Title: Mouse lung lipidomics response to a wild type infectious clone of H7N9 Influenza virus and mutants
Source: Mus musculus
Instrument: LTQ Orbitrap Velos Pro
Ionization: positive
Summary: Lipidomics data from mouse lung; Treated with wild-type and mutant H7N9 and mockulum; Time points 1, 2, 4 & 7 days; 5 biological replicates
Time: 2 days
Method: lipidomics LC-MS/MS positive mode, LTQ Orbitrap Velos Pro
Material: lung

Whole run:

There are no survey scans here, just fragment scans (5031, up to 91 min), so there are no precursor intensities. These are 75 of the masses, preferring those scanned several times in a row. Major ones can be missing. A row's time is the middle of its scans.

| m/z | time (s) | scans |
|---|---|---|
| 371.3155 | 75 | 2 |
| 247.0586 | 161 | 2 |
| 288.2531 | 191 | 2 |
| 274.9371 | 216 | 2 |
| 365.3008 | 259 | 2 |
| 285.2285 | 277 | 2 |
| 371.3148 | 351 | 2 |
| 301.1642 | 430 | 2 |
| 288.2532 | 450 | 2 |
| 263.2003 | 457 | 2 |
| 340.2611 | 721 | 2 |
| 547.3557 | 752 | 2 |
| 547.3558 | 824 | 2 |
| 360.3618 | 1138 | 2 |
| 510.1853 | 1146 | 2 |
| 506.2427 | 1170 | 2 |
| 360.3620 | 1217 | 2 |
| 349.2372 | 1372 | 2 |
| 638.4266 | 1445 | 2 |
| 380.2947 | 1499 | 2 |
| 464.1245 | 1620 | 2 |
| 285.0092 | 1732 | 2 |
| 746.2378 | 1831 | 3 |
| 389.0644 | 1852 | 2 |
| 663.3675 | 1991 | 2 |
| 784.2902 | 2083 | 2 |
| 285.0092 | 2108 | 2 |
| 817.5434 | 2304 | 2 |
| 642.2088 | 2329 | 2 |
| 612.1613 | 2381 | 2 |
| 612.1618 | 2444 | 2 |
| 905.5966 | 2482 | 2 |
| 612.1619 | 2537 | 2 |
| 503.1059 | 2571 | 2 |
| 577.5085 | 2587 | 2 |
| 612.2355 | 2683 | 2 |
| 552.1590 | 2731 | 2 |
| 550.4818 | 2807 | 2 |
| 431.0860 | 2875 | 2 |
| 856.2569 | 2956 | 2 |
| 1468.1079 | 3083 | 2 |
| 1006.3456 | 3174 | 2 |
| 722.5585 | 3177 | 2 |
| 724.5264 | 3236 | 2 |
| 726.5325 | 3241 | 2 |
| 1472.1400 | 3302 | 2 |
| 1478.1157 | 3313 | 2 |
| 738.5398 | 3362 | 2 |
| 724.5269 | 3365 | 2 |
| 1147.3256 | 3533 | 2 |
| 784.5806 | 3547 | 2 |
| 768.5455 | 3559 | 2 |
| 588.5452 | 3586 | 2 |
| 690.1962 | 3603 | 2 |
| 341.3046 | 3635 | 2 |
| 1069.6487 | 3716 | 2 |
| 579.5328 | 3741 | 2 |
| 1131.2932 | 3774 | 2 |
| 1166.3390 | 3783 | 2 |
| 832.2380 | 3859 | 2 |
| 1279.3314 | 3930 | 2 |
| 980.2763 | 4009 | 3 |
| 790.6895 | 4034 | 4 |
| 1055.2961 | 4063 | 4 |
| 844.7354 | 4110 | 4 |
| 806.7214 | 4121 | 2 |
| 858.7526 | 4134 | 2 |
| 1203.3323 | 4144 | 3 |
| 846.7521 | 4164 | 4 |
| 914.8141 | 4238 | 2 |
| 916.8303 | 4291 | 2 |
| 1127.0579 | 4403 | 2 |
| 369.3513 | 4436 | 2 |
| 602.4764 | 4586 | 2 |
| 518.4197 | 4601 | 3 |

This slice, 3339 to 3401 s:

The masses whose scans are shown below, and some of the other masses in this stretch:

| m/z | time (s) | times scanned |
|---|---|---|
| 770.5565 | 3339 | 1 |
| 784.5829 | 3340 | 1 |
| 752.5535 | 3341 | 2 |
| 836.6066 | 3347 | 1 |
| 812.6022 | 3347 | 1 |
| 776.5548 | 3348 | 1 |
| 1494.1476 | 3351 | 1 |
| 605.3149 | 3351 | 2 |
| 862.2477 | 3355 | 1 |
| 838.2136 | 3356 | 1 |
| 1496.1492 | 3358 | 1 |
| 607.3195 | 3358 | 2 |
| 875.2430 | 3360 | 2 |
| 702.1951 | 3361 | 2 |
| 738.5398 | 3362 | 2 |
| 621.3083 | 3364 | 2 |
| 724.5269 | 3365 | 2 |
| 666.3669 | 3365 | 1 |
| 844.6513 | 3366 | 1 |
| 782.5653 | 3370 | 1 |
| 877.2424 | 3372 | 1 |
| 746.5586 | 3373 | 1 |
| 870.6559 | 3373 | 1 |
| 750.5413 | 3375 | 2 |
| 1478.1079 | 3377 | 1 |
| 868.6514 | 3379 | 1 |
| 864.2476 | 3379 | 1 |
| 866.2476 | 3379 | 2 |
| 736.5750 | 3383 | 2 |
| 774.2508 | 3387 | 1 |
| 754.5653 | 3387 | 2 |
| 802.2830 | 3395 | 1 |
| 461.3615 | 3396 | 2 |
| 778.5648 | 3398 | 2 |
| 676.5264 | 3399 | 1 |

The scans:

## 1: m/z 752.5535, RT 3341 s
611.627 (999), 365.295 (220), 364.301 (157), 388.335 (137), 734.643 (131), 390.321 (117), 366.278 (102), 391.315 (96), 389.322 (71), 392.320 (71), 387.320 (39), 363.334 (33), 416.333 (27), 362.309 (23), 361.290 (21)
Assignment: Best ion formula, uncertain: C43H79NO7P+. A better scan would help confirm this. Some main peaks are unassigned, so the spectrum may be mixed.

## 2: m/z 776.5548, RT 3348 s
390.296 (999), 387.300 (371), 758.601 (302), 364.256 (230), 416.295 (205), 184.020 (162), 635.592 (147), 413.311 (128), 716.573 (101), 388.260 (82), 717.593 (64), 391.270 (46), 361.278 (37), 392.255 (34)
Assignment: Best ion formula, uncertain: C45H79NO7P+. A better scan would help confirm this.

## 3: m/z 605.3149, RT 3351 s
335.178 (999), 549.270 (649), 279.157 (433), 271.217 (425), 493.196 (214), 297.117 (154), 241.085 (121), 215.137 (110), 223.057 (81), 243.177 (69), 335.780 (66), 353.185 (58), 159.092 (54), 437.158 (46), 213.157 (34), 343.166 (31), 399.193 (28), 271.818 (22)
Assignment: [M+H]+ of C33H50O6P2, probably Bis (2,4-di-tert-butylphenyl) pentaerythritol diphosphite, CC(C)(C)c1ccc(OP2OCC3(CO2)COP(Oc2ccc(C(C)(C)C)cc2C(C)(C)C)OC3)c(C(C)(C)C)c1. Class: Benzene and substituted derivatives. A better scan would help confirm this.
Possible structures for C33H50O6P2 [M+H]+ (probability):
- Bis (2,4-di-tert-butylphenyl) pentaerythritol diphosphite, CC(C)(C)c1ccc(OP2OCC3(CO2)COP(Oc2ccc(C(C)(C)C)cc2C(C)(C)C)OC3)c(C(C)(C)C)c1, p=73%
- other, p=27%
Fragment ions:
- m/z 335.178 C19H28O3P+

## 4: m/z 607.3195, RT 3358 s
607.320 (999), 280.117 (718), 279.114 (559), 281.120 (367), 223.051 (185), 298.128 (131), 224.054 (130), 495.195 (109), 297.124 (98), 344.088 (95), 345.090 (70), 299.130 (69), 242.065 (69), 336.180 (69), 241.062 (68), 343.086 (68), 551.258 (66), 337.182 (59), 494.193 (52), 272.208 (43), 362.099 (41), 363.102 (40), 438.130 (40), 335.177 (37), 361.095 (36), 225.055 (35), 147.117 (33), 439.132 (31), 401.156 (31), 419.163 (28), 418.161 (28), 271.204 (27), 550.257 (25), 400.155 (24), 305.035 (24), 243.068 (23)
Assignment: Best ion formula, uncertain: C33H51O6P2+. The selected precursor is its M+2 isotope peak.

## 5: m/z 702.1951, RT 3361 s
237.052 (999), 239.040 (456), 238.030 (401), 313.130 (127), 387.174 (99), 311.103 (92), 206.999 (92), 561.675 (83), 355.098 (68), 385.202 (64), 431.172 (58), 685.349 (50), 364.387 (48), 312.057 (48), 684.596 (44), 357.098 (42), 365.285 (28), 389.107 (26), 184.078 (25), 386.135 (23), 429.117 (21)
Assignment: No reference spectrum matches. Formula candidates: C32H38N3O11P2+, score 0.15.

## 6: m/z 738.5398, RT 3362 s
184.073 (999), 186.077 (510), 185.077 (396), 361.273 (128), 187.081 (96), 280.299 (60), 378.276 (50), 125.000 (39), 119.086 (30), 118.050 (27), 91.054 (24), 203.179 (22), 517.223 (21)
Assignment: Level 3: PC O-34:5 | C42H76NO7P | [M+H]+.
Fragment ions:
- m/z 184.073 C5H15NO4P+
- m/z 280.299 C19H38N+
- m/z 361.273 C23H37O3+
- m/z 378.276 C19H41NO4P+

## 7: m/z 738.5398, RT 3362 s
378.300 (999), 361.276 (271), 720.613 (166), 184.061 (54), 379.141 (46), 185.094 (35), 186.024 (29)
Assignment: C42H77NO7P+; most likely C42H76NO7P as [M+H]+. No structure assigned. Class: Glycerophospholipids. A better scan would help confirm this.
Fragment ions:
- m/z 184.061 C8H10NO4+
- m/z 361.276 C26H35N+•
- m/z 378.300 C23H40NO3+

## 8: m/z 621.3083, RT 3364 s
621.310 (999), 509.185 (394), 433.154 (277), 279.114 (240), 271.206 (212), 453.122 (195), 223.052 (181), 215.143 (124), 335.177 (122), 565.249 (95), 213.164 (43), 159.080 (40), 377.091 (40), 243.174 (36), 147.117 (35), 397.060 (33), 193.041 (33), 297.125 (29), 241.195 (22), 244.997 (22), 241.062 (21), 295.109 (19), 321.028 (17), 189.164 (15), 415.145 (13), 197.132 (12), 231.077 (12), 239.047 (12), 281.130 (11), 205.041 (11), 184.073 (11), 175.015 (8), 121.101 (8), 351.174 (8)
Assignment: C33H51O7P2+; most likely C33H50O7P2 as [M+H]+. No structure assigned. Class: Benzene and substituted derivatives.
Fragment ions:
- m/z 147.117 C11H15+
- m/z 159.080 C11H11O+
- m/z 213.164 C16H21+
- m/z 215.143 C15H19O+
- m/z 223.052 C11H12O3P+
- m/z 241.062 C11H14O4P+
- m/z 241.195 C18H25+
- m/z 243.174 C17H23O+
- m/z 244.997 C5H11O7P2+
- m/z 271.206 C19H27O+
- m/z 279.114 C15H20O3P+
- m/z 295.109 C15H20O4P+
- m/z 297.125 C15H22O4P+
- m/z 321.028 C11H15O7P2+
- m/z 335.177 C19H28O3P+
- m/z 377.091 C15H23O7P2+
- m/z 397.060 C17H19O7P2+
- m/z 433.154 C19H31O7P2+ (loss of C14H20)
- m/z 453.122 C21H27O7P2+ (loss of C12H24)
- m/z 509.185 C25H35O7P2+ (loss of C8H16)
- m/z 565.249 C29H43O7P2+ (loss of C4H8)
- m/z 621.310 C33H51O7P2+ precursor

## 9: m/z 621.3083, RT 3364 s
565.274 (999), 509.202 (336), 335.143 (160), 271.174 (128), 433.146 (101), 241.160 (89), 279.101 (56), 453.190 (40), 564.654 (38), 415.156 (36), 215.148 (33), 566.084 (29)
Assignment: Ion formula C33H51O7P2+; adduct and structure open. A better scan would help confirm this. Some main peaks are unassigned, so the spectrum may be mixed.

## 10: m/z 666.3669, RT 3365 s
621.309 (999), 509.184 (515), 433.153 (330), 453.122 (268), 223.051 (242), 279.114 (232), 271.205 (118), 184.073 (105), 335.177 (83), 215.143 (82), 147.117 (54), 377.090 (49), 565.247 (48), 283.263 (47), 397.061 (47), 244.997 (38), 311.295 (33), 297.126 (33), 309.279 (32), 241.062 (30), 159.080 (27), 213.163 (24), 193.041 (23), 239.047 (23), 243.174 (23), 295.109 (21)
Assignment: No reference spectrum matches. Formula candidates: C35H58NO7P2+, score 0.33. Precursor loses C2H7N to 621.309. Low-mass fragments fit 147.117 C11H15+.

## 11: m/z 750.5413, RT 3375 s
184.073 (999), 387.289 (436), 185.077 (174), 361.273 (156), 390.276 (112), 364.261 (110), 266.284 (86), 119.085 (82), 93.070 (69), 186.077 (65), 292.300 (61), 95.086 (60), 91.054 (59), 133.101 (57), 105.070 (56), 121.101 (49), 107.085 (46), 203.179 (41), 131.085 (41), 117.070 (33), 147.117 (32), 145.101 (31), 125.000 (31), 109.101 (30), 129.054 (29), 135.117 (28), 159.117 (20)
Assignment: Ion formula C43H77NO7P+; adduct and structure open. Class: Glycerophospholipids.
Fragment ions:
- m/z 91.054 C7H7+
- m/z 93.070 C7H9+
- m/z 95.086 C7H11+
- m/z 105.070 C8H9+
- m/z 107.085 C8H11+
- m/z 119.085 C9H11+
- m/z 121.101 C9H13+
- m/z 131.085 C10H11+
- m/z 133.101 C10H13+
- m/z 184.073 C5H15NO4P+
- m/z 203.179 C15H23+
- m/z 266.284 C18H36N+
- m/z 292.300 C20H38N+
- m/z 361.273 C23H37O3+
- m/z 364.261 C18H39NO4P+
- m/z 387.289 C25H39O3+
- m/z 390.276 C20H41NO4P+

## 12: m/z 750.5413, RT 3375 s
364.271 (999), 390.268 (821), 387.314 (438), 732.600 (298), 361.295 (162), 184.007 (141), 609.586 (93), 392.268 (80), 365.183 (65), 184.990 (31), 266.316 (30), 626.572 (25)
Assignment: Best ion formula, uncertain: C43H77NO7P+. A better scan would help confirm this.

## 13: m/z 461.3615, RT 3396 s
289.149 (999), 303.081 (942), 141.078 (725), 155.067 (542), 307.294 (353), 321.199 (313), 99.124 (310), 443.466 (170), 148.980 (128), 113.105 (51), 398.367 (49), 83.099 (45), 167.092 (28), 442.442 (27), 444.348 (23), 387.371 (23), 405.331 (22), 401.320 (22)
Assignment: Ion formula C29H49O4+; adduct and structure open. A better scan would help confirm this. Some main peaks are unassigned, so the spectrum may be mixed.

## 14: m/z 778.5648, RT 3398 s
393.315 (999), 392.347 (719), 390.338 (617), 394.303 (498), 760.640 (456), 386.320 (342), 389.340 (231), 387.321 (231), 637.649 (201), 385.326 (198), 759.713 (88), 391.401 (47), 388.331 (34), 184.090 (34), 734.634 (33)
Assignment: Best ion formula, uncertain: C45H79NO7P+. The selected precursor is its M+2 isotope peak.

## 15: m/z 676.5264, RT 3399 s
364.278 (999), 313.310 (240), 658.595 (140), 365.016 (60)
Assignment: Ion formula C37H75NO7P+; adduct and structure open. A better scan would help confirm this.

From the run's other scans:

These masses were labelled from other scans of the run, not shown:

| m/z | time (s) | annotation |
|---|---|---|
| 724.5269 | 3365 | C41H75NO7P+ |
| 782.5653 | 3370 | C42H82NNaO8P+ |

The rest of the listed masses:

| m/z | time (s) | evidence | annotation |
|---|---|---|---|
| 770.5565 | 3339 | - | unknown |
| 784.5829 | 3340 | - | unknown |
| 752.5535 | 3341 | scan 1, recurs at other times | tentatively C43H79NO7P+ (the spectrum may be mixed) (perhaps background, or a peak's tail) |
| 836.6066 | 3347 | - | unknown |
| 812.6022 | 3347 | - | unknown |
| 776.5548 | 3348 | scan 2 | tentatively C45H79NO7P+ |
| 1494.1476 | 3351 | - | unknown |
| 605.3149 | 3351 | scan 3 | likely Bis (2,4-di-tert-butylphenyl) pentaerythritol diphosphite, C33H50O6P2 [M+H]+, usually a lab contaminant |
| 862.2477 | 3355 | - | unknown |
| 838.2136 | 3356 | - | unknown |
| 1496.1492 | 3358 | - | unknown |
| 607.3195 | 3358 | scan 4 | perhaps an isotope peak of C33H51O6P2+ |
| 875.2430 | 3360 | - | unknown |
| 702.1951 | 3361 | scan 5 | unknown |
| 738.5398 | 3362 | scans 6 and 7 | PC O-34:5, C42H76NO7P [M+H]+ |
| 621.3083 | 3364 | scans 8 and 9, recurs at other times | probably C33H50O7P2 [M+H]+ (perhaps background, or a peak's tail) |
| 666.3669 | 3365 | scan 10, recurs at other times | unknown (perhaps background, or a peak's tail) |
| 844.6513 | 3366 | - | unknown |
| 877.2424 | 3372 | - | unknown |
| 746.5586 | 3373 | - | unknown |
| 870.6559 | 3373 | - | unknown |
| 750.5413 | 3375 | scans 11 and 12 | C43H77NO7P+ |
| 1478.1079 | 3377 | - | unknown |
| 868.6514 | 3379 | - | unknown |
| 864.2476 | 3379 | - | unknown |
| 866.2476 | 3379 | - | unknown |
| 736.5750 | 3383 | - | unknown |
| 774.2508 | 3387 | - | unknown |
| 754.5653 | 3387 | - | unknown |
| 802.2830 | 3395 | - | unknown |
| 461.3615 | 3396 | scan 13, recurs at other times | probably C29H49O4+ (the spectrum may be mixed) (perhaps background, or a peak's tail) |
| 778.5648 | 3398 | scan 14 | perhaps an isotope peak of C45H79NO7P+ |
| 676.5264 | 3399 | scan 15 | probably C37H75NO7P+ |